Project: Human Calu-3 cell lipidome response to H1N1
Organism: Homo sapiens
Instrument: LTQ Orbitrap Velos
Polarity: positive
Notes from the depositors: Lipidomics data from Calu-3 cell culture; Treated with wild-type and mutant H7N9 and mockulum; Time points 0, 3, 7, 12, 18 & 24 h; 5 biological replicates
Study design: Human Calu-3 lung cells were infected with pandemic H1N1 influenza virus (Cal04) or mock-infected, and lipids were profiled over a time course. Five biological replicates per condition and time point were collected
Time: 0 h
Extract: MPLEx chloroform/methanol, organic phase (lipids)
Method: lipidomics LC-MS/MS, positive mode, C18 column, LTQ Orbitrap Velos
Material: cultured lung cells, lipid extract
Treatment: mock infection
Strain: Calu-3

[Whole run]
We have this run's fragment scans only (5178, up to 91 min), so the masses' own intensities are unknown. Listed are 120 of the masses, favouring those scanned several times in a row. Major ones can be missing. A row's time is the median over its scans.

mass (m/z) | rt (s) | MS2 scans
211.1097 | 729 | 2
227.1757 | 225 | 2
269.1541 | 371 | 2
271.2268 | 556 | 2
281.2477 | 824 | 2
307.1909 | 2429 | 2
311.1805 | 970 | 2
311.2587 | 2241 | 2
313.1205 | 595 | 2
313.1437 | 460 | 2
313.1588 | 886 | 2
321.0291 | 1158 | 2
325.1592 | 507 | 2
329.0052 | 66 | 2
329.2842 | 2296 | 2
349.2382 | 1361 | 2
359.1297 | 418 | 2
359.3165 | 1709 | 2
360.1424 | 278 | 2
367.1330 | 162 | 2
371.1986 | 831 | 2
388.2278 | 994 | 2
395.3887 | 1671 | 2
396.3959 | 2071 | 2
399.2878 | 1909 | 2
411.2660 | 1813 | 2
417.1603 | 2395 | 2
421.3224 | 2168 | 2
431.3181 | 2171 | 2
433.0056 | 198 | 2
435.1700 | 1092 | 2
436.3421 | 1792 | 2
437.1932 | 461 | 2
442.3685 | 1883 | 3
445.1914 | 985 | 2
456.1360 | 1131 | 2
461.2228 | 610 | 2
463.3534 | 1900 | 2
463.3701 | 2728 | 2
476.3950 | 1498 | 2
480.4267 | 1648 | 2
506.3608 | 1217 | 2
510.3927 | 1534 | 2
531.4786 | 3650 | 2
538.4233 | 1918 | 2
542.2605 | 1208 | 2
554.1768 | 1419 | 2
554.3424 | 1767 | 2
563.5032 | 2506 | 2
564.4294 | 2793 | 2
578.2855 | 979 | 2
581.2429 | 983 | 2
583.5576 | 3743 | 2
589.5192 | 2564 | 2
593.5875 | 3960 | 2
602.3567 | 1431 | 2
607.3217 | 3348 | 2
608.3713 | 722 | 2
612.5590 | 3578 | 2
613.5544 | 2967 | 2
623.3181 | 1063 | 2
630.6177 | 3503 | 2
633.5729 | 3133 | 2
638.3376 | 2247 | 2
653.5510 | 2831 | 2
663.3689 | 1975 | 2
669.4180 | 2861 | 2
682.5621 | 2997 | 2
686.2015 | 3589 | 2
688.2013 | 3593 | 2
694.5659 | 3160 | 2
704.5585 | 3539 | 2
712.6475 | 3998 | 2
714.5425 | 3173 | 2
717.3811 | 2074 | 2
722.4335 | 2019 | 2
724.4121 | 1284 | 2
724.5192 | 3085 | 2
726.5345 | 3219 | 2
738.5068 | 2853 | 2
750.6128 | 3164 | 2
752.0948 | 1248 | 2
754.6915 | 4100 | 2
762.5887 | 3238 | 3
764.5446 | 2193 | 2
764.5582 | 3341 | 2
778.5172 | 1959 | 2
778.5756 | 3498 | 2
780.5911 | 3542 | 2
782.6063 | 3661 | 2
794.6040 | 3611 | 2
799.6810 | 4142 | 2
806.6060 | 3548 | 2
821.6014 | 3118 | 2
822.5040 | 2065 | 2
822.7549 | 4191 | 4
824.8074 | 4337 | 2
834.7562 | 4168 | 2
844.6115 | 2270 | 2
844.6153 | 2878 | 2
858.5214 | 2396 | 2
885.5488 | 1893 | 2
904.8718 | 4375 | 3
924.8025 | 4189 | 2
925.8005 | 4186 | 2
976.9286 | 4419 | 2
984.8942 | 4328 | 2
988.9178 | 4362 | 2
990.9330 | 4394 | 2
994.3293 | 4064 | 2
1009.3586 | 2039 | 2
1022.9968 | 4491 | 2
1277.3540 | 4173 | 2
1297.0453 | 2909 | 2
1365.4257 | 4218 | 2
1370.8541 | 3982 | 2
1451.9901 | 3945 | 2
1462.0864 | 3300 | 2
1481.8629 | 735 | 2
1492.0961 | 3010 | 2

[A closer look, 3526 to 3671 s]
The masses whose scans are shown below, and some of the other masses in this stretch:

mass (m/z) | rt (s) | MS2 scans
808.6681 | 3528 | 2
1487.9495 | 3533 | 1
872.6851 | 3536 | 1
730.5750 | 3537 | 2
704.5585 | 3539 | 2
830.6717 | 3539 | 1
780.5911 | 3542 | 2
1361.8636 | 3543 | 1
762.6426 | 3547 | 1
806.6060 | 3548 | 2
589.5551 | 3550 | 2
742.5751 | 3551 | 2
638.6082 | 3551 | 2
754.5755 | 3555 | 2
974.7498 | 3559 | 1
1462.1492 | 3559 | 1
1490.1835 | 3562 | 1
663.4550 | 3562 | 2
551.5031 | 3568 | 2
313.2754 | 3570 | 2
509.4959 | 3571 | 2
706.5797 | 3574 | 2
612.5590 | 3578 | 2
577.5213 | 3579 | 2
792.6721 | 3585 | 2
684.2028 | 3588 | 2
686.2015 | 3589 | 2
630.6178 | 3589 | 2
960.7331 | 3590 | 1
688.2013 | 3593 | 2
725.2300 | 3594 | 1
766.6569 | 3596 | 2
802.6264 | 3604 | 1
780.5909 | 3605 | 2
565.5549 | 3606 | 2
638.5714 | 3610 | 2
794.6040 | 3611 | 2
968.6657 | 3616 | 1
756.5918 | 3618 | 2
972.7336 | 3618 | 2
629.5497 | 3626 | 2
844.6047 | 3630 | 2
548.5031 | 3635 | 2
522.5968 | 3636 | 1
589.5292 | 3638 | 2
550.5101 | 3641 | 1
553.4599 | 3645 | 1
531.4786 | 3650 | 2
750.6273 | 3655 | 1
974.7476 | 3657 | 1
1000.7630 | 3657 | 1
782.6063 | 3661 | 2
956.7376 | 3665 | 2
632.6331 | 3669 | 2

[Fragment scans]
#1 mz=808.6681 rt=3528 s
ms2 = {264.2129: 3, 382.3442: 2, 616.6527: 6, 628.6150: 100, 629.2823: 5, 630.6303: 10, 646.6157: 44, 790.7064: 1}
Ion formula probably C48H90NO8+.
Assigned peaks:
628.6150 = C43H80O2+•
646.6157 = C42H80NO3+ loss of C6H10O5

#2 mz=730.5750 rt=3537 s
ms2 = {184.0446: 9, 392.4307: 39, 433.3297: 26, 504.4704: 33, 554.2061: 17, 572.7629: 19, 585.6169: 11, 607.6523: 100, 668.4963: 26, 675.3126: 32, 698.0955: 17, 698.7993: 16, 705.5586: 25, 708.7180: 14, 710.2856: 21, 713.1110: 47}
Ion formula probably C41H81NO7P+.

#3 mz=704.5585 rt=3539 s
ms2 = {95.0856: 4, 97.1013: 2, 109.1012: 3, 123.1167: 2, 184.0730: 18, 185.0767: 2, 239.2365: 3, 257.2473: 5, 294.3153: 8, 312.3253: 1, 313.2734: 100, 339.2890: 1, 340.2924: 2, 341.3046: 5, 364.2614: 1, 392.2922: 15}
[M+H]+ of PE O-34:1, C39H78NO7P; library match, given at the level the spectrum supports. Only the total of carbons and double bonds is known.
Assigned peaks:
95.0856 = C7H11+
97.1013 = C7H13+
109.1012 = C8H13+
123.1167 = C9H15+
184.0730 = C5H15NO4P+
239.2365 = C16H31O+
257.2473 = C16H33O2+
294.3153 = C20H40N+
312.3253 = C20H42NO+
313.2734 = C19H37O3+
341.3046 = C21H41O3+
392.2922 = C20H43NO4P+

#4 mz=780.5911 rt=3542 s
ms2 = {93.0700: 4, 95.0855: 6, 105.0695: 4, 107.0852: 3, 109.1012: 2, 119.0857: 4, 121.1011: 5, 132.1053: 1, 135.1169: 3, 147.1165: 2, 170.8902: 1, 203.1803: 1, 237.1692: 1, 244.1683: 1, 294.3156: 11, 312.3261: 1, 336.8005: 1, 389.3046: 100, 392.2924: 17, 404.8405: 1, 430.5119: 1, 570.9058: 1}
Ion formula C45H83NO7P+; adduct and structure open.
Assigned peaks:
95.0855 = C7H11+
121.1011 = C9H13+
294.3156 = C20H40N+
389.3046 = C25H41O3+
392.2924 = C20H43NO4P+

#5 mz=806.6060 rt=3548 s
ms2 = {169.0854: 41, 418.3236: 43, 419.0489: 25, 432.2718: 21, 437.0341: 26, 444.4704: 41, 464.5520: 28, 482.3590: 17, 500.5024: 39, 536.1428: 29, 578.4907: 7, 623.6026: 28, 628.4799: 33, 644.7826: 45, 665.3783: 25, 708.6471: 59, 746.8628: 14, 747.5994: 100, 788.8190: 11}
Ion formula probably C47H85NO7P+. A better scan would help confirm this.

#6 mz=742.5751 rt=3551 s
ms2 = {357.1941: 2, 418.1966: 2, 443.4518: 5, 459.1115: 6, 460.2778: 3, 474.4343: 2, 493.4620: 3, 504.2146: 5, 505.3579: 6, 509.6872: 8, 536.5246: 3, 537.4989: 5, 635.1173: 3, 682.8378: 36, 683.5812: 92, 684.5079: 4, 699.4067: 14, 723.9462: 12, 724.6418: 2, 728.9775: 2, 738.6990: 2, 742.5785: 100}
Ion formula probably C42H81NO7P+. A better scan would help confirm this.

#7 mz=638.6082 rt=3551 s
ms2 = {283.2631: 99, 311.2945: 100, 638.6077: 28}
Ion formula C40H80NO4+; adduct and structure open.
Assigned peaks:
283.2631 = C18H35O2+
311.2945 = C20H39O2+
638.6077 = C40H80NO4+ (precursor)

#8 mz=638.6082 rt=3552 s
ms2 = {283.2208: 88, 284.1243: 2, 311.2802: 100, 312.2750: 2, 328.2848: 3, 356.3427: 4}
Ion formula probably C40H80NO4+.

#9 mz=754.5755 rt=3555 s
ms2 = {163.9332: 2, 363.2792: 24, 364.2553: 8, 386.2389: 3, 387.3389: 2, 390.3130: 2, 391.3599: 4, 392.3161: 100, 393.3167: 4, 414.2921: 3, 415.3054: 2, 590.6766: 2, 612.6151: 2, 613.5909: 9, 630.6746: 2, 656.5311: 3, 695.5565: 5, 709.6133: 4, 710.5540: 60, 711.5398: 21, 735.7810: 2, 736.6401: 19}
Ion formula probably C43H81NO7P+. A better scan would help confirm this.

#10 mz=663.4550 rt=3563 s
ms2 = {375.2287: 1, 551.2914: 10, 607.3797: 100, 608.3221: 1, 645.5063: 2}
Ion formula C42H64O4P+; adduct and structure open. A better scan would help confirm this. Some main peaks are unassigned, so the spectrum may be mixed.

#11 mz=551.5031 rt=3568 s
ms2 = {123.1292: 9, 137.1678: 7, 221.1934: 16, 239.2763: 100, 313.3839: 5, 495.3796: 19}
Ion formula C35H67O4+; adduct and structure open. A better scan would help confirm this.

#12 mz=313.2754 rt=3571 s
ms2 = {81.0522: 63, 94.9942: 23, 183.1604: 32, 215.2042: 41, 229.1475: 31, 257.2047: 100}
Ion formula C19H37O3+; adduct and structure open. A better scan would help confirm this. Some main peaks are unassigned, so the spectrum may be mixed.

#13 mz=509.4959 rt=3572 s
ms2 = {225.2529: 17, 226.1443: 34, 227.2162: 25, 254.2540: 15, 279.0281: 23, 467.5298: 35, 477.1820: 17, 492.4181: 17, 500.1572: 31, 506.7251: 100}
Ion formula probably C33H65O3+. A better scan would help confirm this.

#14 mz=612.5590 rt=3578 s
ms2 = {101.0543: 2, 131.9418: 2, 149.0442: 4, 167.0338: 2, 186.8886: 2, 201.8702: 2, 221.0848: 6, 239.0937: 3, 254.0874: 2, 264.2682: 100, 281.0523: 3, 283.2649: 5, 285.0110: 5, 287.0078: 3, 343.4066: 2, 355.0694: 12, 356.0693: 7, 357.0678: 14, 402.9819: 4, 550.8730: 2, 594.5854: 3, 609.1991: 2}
Ion formula probably C37H74NO5+. A better scan would help confirm this.
Assigned peaks:
264.2682 = C18H34N+

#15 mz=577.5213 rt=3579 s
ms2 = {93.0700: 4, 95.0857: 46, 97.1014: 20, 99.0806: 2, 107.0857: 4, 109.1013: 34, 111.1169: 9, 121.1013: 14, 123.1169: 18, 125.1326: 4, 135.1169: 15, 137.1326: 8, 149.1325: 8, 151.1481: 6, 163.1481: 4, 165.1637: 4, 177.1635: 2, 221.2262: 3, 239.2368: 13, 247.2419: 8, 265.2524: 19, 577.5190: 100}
Ion formula C37H69O4+; adduct and structure open.
Assigned peaks:
93.0700 = C7H9+
95.0857 = C7H11+
97.1014 = C7H13+
107.0857 = C8H11+
109.1013 = C8H13+
111.1169 = C8H15+
121.1013 = C9H13+
123.1169 = C9H15+
125.1326 = C9H17+
135.1169 = C10H15+
137.1326 = C10H17+
149.1325 = C11H17+
151.1481 = C11H19+
163.1481 = C12H19+
165.1637 = C12H21+
177.1635 = C13H21+
221.2262 = C16H29+
239.2368 = C16H31O+
247.2419 = C18H31+
265.2524 = C18H33O+
577.5190 = C37H69O4+ (precursor)

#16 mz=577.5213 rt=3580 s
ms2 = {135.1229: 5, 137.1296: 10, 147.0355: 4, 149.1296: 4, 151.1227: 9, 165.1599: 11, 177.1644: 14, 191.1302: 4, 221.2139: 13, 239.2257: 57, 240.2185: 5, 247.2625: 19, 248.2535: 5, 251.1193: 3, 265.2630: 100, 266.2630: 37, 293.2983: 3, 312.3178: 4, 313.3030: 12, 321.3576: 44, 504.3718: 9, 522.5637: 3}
Ion formula C37H69O4+; adduct and structure open. A better scan would help confirm this.

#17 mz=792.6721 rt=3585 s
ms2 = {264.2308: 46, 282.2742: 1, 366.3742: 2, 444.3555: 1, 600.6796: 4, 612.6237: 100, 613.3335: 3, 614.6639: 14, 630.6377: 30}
Ion formula C48H90NO7+; adduct and structure open. A better scan would help confirm this.

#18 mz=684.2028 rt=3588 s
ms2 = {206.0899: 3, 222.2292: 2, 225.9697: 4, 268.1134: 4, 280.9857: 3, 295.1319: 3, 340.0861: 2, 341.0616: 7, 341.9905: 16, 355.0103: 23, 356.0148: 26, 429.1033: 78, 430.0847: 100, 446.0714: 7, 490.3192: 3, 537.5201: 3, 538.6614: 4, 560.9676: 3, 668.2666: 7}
Reads as siloxane background ion. A better scan would help confirm this.

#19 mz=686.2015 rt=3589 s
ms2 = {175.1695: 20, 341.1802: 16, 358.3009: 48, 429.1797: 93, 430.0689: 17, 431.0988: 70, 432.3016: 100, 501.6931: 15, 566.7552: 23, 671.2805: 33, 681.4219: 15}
Reads as siloxane background ion. A better scan would help confirm this.

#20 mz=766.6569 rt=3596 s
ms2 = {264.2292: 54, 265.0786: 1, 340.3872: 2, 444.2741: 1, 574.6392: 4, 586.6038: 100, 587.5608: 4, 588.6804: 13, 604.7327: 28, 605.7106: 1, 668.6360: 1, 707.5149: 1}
Ion C46H88NO7+, likely [M+H-H2O]+ of C46H89NO8; structure open. A better scan would help confirm this.
Assigned peaks:
587.5608 = C36H75O5+ loss of C10H13NO2

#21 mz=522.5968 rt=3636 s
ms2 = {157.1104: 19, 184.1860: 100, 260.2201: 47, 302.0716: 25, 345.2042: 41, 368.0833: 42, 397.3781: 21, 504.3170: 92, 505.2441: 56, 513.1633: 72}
Ion formula probably C36H76N+. Some main peaks are unassigned, so the spectrum may be mixed.

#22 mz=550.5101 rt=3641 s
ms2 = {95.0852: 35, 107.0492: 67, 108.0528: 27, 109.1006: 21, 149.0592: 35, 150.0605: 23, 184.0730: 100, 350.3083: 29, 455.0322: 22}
By mass alone: 109.1006 C8H13+, 107.0492 C7H7O+, 95.0852 C7H11+. Formula: undetermined. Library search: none.

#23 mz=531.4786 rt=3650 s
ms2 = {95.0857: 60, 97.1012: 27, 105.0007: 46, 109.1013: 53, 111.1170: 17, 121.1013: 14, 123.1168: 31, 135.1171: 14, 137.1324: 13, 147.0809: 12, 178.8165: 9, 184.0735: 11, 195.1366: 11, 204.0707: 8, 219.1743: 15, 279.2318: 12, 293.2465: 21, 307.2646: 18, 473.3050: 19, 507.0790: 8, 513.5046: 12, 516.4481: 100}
By mass alone: 137.1324 C10H17+, 135.1171 C10H15+, 123.1168 C9H15+, 121.1013 C9H13+, 111.1170 C8H15+, 109.1013 C8H13+, 97.1012 C7H13+, 95.0857 C7H11+. Formula: undetermined. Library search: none.

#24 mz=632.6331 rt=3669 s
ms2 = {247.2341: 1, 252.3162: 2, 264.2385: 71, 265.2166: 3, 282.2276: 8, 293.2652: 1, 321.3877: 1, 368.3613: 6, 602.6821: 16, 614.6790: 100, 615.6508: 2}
Reads as inorganic or metal-containing ion.

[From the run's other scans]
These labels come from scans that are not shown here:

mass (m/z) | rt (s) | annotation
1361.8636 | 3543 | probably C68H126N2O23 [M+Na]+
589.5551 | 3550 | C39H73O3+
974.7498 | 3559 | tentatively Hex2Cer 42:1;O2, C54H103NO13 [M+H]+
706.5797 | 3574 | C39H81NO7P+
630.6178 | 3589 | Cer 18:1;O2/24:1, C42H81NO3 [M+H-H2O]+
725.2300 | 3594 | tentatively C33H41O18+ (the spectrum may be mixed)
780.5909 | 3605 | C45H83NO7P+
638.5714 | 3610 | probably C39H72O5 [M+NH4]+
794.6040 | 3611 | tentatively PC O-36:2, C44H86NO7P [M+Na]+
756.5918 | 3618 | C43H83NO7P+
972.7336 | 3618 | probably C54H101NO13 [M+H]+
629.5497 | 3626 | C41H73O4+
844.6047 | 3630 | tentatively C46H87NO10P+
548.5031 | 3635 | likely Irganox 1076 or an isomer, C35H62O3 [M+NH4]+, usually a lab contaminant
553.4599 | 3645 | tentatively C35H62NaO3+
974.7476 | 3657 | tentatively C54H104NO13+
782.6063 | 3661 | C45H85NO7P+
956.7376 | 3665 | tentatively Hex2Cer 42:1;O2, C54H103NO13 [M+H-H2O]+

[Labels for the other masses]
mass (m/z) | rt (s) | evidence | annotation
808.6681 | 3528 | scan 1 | tentatively C48H90NO8+
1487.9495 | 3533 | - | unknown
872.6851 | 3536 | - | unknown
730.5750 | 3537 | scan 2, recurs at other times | tentatively C41H81NO7P+ (perhaps background, or a peak's tail)
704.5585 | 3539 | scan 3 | putatively PE O-34:1, C39H78NO7P [M+H]+
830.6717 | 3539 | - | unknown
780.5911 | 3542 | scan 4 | C45H83NO7P+
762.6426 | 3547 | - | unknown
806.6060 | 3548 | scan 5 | tentatively C47H85NO7P+
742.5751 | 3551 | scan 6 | tentatively C42H81NO7P+
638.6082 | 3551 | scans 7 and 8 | C40H80NO4+
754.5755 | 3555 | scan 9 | tentatively C43H81NO7P+
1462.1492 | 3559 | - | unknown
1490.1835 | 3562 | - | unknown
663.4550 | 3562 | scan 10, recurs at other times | probably C42H64O4P+ (the spectrum may be mixed) (perhaps background, or a peak's tail)
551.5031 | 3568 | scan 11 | probably C35H67O4+
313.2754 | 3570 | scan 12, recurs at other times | probably C19H37O3+ (the spectrum may be mixed) (perhaps background, or a peak's tail)
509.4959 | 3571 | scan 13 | tentatively C33H65O3+
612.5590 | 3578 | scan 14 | tentatively C37H74NO5+
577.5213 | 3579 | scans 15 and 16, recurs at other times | C37H69O4+ (perhaps background, or a peak's tail)
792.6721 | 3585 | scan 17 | probably C48H90NO7+
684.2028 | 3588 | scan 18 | probably a siloxane background ion
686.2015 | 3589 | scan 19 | probably a siloxane background ion
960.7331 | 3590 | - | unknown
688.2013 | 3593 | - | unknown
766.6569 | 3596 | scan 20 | probably C46H89NO8 [M+H-H2O]+
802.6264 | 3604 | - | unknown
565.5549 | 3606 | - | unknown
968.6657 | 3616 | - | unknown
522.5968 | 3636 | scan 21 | tentatively C36H76N+ (the spectrum may be mixed)
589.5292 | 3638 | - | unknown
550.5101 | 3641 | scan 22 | unknown
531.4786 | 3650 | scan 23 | unknown
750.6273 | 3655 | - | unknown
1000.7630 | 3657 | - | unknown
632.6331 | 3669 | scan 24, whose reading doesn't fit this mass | unknown